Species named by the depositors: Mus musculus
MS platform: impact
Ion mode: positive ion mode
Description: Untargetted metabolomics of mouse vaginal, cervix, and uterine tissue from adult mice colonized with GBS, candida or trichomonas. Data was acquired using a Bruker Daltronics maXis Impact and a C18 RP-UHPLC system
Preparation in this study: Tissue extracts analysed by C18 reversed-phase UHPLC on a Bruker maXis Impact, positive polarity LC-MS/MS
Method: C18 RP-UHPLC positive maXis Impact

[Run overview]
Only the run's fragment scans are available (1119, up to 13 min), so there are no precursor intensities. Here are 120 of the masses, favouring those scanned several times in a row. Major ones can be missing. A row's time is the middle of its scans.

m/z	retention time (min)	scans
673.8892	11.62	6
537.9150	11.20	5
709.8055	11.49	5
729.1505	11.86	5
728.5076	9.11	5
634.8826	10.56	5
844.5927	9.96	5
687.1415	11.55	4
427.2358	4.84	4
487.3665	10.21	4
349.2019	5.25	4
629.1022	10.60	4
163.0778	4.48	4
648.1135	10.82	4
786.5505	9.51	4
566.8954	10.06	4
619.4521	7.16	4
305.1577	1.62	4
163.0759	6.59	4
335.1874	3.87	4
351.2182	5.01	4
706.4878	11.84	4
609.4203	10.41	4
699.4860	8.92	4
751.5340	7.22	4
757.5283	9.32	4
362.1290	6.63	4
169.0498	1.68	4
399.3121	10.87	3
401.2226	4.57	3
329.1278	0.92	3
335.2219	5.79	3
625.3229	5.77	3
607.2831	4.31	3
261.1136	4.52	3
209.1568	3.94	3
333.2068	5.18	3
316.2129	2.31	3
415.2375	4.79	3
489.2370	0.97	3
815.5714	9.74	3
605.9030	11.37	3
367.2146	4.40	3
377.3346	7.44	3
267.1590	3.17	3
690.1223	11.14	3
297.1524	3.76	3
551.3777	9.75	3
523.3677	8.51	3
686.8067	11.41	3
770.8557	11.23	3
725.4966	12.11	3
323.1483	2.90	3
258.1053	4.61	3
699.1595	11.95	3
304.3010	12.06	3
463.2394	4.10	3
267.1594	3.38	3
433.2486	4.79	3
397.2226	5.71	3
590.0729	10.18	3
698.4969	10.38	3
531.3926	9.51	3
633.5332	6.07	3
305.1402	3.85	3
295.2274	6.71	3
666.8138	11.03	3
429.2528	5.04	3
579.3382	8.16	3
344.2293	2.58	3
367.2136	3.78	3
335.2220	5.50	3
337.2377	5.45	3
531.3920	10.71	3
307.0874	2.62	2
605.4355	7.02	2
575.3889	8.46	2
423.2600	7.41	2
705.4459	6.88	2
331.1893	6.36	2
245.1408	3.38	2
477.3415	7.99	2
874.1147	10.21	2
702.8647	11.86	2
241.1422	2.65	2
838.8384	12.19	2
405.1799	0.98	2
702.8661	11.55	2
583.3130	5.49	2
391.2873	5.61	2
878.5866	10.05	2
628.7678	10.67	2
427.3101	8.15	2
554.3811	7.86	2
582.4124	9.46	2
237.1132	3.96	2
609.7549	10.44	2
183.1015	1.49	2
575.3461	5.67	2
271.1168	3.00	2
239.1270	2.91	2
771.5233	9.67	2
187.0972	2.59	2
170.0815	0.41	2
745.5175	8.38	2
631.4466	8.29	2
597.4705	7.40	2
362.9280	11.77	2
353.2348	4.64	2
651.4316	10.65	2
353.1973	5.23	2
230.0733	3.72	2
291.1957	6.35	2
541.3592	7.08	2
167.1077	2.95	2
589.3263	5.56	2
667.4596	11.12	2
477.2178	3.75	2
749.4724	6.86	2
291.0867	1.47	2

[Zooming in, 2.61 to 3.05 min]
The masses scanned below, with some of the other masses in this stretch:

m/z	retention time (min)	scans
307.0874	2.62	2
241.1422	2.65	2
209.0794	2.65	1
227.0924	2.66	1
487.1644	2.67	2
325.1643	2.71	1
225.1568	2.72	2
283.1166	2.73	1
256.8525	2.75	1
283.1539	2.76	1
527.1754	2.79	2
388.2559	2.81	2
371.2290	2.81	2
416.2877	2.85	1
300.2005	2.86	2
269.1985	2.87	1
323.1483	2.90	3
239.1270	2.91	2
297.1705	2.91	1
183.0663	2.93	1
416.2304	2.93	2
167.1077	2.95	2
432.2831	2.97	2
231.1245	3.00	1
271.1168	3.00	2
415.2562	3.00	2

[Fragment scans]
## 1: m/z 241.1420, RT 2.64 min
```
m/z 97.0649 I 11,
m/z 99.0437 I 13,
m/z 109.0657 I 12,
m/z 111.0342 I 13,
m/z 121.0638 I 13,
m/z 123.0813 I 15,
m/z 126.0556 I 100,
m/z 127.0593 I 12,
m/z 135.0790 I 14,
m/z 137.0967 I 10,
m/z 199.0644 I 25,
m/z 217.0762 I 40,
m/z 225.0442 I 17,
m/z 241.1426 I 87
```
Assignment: No confident formula. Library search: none.

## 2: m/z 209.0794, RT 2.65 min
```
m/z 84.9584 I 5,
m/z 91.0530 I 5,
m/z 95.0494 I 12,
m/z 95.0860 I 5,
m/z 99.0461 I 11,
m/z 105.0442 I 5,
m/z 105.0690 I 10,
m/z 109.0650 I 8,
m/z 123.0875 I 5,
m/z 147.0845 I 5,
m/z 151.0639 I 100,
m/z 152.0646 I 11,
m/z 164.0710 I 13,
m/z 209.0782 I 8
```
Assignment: Ion formula probably C9H14NaO4+. Another ion of the same compound would help confirm this. Some main peaks are unassigned, so the spectrum may be mixed.

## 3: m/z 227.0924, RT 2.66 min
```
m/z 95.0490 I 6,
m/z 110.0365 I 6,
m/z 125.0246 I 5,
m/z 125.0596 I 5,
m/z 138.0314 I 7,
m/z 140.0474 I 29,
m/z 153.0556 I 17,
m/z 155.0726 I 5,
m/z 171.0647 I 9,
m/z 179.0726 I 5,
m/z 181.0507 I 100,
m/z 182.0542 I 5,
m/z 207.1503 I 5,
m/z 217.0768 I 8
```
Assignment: Likely formula C11H14O5 ([M+H]+, ion C11H15O5+). (p = 0.96). Likely class: Organooxygen compounds.
Ranked candidates for C11H14O5 [M+H]+:
COc1cc(C(=O)CCO)cc(OC)c1O, p=0.49
3-hydroxy-1-(3-hydroxy-4,5-dimethoxyphenyl)propan-1-one, COc1cc(C(=O)CCO)cc(O)c1OC, p=0.04
none of these, p=0.47
Fragment ions:
95.0490 C6H7O+ (loss of C5H8O4)
125.0246 C6H5O3+ (loss of C5H10O2)
125.0596 C7H9O2+ (loss of C4H6O3)
140.0474 C7H8O3+•
153.0556 C8H9O3+ (loss of C3H6O2)
181.0507 C9H9O4+ (loss of C2H6O)

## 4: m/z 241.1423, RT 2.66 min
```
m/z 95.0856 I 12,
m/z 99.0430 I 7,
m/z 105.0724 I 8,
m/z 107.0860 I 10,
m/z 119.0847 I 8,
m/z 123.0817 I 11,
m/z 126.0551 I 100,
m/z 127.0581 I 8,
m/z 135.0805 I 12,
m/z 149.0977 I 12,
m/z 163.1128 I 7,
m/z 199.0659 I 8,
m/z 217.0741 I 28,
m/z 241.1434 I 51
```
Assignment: Precursor loses C6H10O4 to 95.0856. By mass alone: 107.0860 C8H11+, 95.0856 C7H11+. No confident formula. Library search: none.

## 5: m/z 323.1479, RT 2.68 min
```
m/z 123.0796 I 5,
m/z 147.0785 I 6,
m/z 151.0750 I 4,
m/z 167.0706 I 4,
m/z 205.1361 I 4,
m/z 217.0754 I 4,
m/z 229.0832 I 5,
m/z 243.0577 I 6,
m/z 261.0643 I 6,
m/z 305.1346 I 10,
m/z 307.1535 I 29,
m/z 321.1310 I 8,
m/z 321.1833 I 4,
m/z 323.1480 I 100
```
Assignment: No confident formula. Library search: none.

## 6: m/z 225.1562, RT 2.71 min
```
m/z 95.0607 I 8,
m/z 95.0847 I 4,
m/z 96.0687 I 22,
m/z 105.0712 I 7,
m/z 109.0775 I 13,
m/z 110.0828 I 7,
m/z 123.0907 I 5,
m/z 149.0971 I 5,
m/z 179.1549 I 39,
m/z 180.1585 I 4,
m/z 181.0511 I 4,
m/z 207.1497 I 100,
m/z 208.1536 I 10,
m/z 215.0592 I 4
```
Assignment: No confident formula. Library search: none.

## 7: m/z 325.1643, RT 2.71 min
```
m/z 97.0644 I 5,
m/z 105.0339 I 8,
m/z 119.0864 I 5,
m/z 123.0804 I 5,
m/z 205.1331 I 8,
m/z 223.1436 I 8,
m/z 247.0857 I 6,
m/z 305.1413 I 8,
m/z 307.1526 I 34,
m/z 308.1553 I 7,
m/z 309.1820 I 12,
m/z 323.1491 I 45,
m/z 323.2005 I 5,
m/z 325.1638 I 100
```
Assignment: Ion formula probably C15H26NaO6+. This spectrum alone may not be enough to confirm it.

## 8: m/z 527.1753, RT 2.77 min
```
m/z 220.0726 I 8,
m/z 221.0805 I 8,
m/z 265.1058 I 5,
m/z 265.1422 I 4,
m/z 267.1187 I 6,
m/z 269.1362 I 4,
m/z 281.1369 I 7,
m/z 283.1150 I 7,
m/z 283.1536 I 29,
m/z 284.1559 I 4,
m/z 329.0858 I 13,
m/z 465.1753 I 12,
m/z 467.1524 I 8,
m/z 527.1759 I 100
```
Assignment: Likely formula C22H32O13 ([M+Na]+, ion C22H32NaO13+). (p = 0.91).
Ranked candidates for C22H32O13 [M+Na]+:
COc1cc(CC(O)CO)ccc1OC1OC(COC(=O)CC(C)(O)CC(=O)O)C(O)C(O)C1O (in silico), p=0.16
none of these, p=0.84
Fragment ions:
220.0726 C10H13NaO4+•
265.1058 C12H18NaO5+
265.1422 C13H22NaO4+
267.1187 C21H15+
269.1362 C12H22NaO5+
281.1369 C13H22NaO5+
329.0858 C12H18NaO9+ (loss of C10H14O4)
465.1753 C21H30NaO10+ (loss of CH2O3)
467.1524 C20H28NaO11+ (loss of C2H4O2)
527.1759 precursor

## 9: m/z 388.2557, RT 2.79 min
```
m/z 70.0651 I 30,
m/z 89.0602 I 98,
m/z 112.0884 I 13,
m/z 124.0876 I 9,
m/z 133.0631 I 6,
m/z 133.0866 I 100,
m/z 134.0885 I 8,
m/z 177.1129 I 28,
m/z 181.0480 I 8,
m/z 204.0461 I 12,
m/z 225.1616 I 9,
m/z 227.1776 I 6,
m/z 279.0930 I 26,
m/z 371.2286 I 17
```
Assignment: Composition C16H38NO9+; not identified further. (p = 0.99). Likely class: Organooxygen compounds.
Fragment ions:
89.0602 C4H9O2+
133.0866 C6H13O3+
177.1129 C8H17O4+
371.2286 C16H35O9+ (loss of NH3)

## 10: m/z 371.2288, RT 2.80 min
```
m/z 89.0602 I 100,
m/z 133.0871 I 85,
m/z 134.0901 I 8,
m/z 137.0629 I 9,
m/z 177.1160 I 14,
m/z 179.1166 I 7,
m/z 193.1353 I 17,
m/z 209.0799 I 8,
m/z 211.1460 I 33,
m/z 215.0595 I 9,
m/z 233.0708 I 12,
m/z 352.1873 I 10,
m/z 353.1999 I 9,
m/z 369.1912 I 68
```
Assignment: Ion formula probably C16H35O9+. Another ion of the same compound would help confirm this. (p = 0.72).
Fragment ions:
89.0602 C4H9O2+
133.0871 C6H13O3+

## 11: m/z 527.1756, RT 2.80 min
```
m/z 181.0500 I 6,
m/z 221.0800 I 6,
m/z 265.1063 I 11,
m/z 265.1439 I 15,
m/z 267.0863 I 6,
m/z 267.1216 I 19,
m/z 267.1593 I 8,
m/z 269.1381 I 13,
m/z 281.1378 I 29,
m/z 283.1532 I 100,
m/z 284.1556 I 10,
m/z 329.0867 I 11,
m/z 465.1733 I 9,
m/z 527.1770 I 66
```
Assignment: Likely formula C22H32O13 ([M+Na]+, ion C22H32NaO13+). (p = 0.91).
Ranked candidates for C22H32O13 [M+Na]+:
COc1cc(CC(O)CO)ccc1OC1OC(COC(=O)CC(C)(O)CC(=O)O)C(O)C(O)C1O (in silico), p=0.16
none of these, p=0.84
Fragment ions:
181.0500 C9H9O4+
221.0800 C10H14NaO4+
265.1063 C12H18NaO5+
267.1216 C12H20NaO5+
281.1378 C13H22NaO5+
283.1532 C13H24NaO5+
465.1733 C21H30NaO10+ (loss of CH2O3)
527.1770 precursor

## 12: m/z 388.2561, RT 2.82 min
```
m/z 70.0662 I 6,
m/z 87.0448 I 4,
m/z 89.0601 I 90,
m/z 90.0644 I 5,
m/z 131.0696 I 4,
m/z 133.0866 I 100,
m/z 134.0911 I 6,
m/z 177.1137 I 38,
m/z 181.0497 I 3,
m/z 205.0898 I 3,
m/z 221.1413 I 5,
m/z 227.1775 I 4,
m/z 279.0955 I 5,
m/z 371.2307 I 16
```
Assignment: [M+NH4]+ of C16H34O9: Octaethylene glycol, OCCOCCOCCOCCOCCOCCOCCOCCO. (p = 0.91). Likely class: Organooxygen compounds.
Ranked candidates for C16H34O9 [M+NH4]+:
Octaethylene glycol, OCCOCCOCCOCCOCCOCCOCCOCCO, p=0.91
none of these, p=0.09
Fragment ions:
89.0601 C4H9O2+ from *CCOCCO
133.0866 C6H13O3+ from *CCOCCOCCO
177.1137 C8H17O4+ from *CCOCCOCCOCCO
371.2307 C16H35O9+ (loss of NH3)

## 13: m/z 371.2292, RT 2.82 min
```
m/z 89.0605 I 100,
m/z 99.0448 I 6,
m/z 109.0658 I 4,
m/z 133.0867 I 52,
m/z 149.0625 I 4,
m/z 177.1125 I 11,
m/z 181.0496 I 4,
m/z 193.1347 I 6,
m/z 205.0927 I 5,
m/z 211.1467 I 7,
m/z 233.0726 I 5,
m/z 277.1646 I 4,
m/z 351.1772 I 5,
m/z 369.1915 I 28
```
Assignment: Appears at about the same time as scan 12, and the two masses fit one molecule, C16H34O9, as [M+NH4]+ there and [M+H]+ here. [M+H]+ of C16H34O9, probably Octaethylene glycol, OCCOCCOCCOCCOCCOCCOCCOCCO. (p = 0.81). Likely class: Organooxygen compounds.
Ranked candidates for C16H34O9 [M+H]+:
Octaethylene glycol, OCCOCCOCCOCCOCCOCCOCCOCCO, p=0.81
none of these, p=0.19
Fragment ions:
89.0605 C4H9O2+ from *CCOCCO
99.0448 C5H7O2+
109.0658 C7H9O+
133.0867 C6H13O3+ from *CCOCCOCCO
177.1125 C8H17O4+ from *CCOCCOCCOCCO

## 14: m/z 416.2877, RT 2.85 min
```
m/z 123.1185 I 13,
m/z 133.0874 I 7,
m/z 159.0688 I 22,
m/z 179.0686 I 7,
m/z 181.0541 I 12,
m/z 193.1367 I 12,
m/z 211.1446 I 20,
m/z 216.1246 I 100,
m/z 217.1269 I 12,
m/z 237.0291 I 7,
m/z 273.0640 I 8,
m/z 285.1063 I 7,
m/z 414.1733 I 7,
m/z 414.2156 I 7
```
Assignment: By mass alone: 133.0874 C6H13O3+, 123.1185 C9H15+. No confident formula. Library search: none.

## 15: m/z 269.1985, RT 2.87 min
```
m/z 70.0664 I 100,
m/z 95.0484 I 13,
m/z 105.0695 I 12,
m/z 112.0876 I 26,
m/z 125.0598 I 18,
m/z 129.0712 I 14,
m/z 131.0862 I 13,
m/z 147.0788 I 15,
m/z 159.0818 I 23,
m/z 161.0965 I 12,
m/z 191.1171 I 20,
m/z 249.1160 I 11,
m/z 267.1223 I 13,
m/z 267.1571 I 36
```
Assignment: By mass alone: 131.0862 C10H11+, 70.0664 C4H8N+. No confident formula. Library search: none.

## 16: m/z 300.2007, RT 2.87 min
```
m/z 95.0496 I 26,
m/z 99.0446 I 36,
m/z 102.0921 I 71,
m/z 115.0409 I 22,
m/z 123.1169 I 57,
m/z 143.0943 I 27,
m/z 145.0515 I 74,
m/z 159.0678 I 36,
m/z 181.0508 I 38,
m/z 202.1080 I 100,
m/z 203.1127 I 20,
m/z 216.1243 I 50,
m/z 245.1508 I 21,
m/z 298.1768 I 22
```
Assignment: Ion formula probably C12H30NO7+. This spectrum alone may not be enough to confirm it. (p = 0.64).
Fragment ions:
95.0496 C6H7O+
99.0446 C5H7O2+
123.1169 C9H15+
202.1080 C9H16NO4+
216.1243 C10H18NO4+

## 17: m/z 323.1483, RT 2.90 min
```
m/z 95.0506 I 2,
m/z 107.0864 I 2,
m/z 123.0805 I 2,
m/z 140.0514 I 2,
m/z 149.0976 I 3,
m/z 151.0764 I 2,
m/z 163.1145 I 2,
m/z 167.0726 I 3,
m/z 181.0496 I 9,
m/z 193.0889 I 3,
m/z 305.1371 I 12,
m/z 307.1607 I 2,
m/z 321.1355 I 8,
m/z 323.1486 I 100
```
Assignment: Ion formula probably C17H23O6+. A better scan would help confirm this.

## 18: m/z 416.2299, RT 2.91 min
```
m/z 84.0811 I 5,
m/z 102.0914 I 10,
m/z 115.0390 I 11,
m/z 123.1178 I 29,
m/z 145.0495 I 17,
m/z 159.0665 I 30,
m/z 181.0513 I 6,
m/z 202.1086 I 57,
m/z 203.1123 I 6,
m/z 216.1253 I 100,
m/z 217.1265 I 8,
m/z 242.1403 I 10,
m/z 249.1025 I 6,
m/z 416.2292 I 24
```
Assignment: Likely formula C20H33NO8 ([M+H]+, ion C20H34NO8+). (p = 0.96).
Ranked candidates for C20H33NO8 [M+H]+:
COC(=O)CCC(=O)OCCN1C(C)(C)CC(OC(=O)CCC(=O)O)CC1(C)C (in silico), p=0.17
none of these, p=0.83
Fragment ions:
84.0811 C5H10N+
102.0914 C5H12NO+
115.0390 C5H7O3+
123.1178 C9H15+
145.0495 C6H9O4+
159.0665 C7H11O4+
181.0513 C9H9O4+
202.1086 C9H16NO4+
216.1253 C10H18NO4+
242.1403 C12H20NO4+ (loss of C8H14O4)
416.2292 precursor

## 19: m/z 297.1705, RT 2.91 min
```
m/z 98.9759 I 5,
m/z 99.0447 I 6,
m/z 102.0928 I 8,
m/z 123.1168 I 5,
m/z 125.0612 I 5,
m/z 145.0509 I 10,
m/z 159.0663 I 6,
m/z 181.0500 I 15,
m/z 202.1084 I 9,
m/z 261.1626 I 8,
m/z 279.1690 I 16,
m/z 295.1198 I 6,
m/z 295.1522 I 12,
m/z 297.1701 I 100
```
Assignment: By mass alone: 125.0612 C7H9O2+, 102.0928 C5H12NO+. No confident formula. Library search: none.

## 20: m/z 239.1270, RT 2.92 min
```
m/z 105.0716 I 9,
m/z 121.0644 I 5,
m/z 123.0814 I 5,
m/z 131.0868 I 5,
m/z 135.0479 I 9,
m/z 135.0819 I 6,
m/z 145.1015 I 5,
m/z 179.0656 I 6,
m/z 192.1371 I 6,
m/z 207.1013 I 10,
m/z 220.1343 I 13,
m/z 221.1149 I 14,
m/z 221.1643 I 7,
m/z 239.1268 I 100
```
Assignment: Precursor loses CH4O to 207.1013. By mass alone: 145.1015 C11H13+. No confident formula. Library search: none.

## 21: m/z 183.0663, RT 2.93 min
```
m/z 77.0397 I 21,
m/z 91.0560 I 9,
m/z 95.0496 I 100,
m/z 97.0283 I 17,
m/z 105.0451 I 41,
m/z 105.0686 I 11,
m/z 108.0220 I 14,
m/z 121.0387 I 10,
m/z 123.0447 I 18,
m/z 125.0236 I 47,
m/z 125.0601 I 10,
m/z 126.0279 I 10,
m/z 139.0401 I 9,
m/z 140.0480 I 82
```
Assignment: [M+H]+ of C9H10O4; a weak lead is Syringaldehyde, COc1cc(C=O)cc(OC)c1O or something close to it. (p = 0.60). Likely class: Phenols.
Ranked candidates for C9H10O4 [M+H]+:
Syringaldehyde, COc1cc(C=O)cc(OC)c1O, p=0.37
none of these, p=0.63
Fragment ions:
77.0397 C6H5+ (loss of C3H6O4)
95.0496 C6H7O+ (loss of C3H4O3)
97.0283 C5H5O2+ (loss of C4H6O2)
108.0220 C6H4O2+•
123.0447 C7H7O2+ (loss of C2H4O2)
125.0236 C6H5O3+ (loss of C3H6O)
125.0601 C7H9O2+ (loss of C2H2O2)
139.0401 C7H7O3+ (loss of C2H4O)
140.0480 C7H8O3+•

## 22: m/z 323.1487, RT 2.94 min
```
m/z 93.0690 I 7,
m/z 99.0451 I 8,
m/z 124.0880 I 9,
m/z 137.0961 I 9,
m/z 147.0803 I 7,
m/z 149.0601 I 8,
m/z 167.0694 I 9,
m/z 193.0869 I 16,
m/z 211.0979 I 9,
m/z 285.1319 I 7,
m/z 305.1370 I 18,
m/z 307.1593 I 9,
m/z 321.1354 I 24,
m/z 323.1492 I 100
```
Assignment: Ion formula probably C17H23O6+.

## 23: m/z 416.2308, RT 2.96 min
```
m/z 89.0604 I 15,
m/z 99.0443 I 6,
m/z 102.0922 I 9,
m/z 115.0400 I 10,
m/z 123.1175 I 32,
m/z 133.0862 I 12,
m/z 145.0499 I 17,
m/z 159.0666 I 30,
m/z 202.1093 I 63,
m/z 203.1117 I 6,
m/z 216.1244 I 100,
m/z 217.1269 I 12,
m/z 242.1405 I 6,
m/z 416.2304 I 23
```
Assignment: Likely formula C20H33NO8 ([M+H]+, ion C20H34NO8+). (p = 0.95).
Fragment ions:
89.0604 C4H9O2+
99.0443 C5H7O2+
102.0922 C5H12NO+
115.0400 C5H7O3+
123.1175 C9H15+
133.0862 C6H13O3+
145.0499 C6H9O4+
159.0666 C7H11O4+
202.1093 C9H16NO4+
216.1244 C10H18NO4+
242.1405 C12H20NO4+ (loss of C8H14O4)
416.2304 precursor

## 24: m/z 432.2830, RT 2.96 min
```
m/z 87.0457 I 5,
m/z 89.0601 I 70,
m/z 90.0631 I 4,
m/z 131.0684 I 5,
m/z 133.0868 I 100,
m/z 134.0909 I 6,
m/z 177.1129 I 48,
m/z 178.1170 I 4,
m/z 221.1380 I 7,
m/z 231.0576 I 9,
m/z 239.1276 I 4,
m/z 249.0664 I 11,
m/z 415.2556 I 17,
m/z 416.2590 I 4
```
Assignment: [M+NH4]+ of C18H38O10, probably Nonaethylene glycol, OCCOCCOCCOCCOCCOCCOCCOCCOCCO. (p = 0.85). Likely class: Organooxygen compounds.
Ranked candidates for C18H38O10 [M+NH4]+:
Nonaethylene glycol, OCCOCCOCCOCCOCCOCCOCCOCCOCCO, p=0.85
none of these, p=0.15
Fragment ions:
89.0601 C4H9O2+ from *CCOCCO
133.0868 C6H13O3+ from *CCOCCOCCO
177.1129 C8H17O4+ from *CCOCCOCCOCCO
415.2556 C18H39O10+ (loss of NH3)

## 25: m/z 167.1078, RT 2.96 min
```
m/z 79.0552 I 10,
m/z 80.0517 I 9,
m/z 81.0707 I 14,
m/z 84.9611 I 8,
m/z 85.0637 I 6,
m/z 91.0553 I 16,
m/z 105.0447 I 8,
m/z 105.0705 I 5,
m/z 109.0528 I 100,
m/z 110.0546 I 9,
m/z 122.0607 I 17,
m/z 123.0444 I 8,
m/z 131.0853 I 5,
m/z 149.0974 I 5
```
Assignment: By mass alone: 149.0974 C10H13O+, 91.0553 C7H7+, 81.0707 C6H9+, 79.0552 C6H7+. No confident formula. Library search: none.

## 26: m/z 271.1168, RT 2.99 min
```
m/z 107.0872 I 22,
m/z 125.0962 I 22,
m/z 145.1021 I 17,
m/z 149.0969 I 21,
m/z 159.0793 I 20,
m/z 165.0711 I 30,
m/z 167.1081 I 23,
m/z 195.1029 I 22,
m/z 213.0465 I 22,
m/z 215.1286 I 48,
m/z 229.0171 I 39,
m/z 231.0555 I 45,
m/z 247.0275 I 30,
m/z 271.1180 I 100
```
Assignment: By mass alone: 145.1021 C11H13+, 107.0872 C8H11+. No confident formula. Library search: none.

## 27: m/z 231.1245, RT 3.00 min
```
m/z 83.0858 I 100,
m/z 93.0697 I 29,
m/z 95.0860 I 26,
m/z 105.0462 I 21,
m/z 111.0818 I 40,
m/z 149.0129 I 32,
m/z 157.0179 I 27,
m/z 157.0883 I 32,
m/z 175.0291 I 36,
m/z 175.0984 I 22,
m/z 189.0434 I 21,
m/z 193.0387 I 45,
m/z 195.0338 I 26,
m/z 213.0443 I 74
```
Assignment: Ion formula probably C11H19O5+. This spectrum alone may not be enough to confirm it.

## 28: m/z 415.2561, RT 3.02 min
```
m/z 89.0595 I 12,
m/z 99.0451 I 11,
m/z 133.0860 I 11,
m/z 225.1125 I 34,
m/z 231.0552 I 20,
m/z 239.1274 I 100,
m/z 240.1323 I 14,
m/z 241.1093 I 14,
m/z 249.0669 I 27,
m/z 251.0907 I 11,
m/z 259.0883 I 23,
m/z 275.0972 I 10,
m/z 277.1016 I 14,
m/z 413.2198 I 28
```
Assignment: Appears at about the same time as scan 24, and together they fit one molecule, C18H38O10, as [M+NH4]+ there and [M+H]+ here. So this ion is probably C18H39O10+.

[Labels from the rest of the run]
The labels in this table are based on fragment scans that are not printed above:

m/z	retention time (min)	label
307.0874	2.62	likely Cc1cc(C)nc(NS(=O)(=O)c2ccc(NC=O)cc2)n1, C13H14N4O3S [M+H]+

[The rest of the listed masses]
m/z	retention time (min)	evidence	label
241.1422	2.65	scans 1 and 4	unknown
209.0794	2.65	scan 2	tentatively C9H14NaO4+ (the spectrum may be mixed)
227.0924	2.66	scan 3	probably C11H14O5 [M+H]+
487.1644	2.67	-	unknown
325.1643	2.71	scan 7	tentatively C15H26NaO6+
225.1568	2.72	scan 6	unknown
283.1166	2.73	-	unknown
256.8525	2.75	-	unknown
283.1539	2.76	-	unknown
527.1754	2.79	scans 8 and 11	probably C22H32O13 [M+Na]+
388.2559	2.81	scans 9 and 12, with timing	probably [M+NH4]+ of the molecule that gives 371.2290 (likely Octaethylene glycol), usually a lab contaminant
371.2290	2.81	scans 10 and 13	likely Octaethylene glycol, C16H34O9 [M+H]+, usually a lab contaminant
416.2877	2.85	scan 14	unknown
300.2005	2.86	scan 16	tentatively C12H30NO7+
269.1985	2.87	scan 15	unknown
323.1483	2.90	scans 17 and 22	tentatively C17H23O6+
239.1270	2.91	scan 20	unknown
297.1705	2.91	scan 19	unknown
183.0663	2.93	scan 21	tentatively Syringaldehyde or an isomer, C9H10O4 [M+H]+
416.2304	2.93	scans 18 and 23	probably C20H33NO8 [M+H]+
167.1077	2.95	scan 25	unknown
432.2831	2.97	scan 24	likely Nonaethylene glycol, C18H38O10 [M+NH4]+, usually a lab contaminant
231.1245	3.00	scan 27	tentatively C11H19O5+
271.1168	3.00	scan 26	unknown
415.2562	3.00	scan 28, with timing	probably [M+H]+ of the molecule that gives 432.2831 (likely Nonaethylene glycol), usually a lab contaminant

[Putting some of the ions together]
- At 2.81 min, 2 masses probably come from one molecule, likely Octaethylene glycol (C16H34O9), usually a lab contaminant: 371.2290 [M+H]+ and 388.2559 [M+NH4]+.
- At 2.97 min, 2 masses probably come from one molecule, likely Nonaethylene glycol (C18H38O10), usually a lab contaminant: 432.2831 [M+NH4]+ and 415.2562 [M+H]+.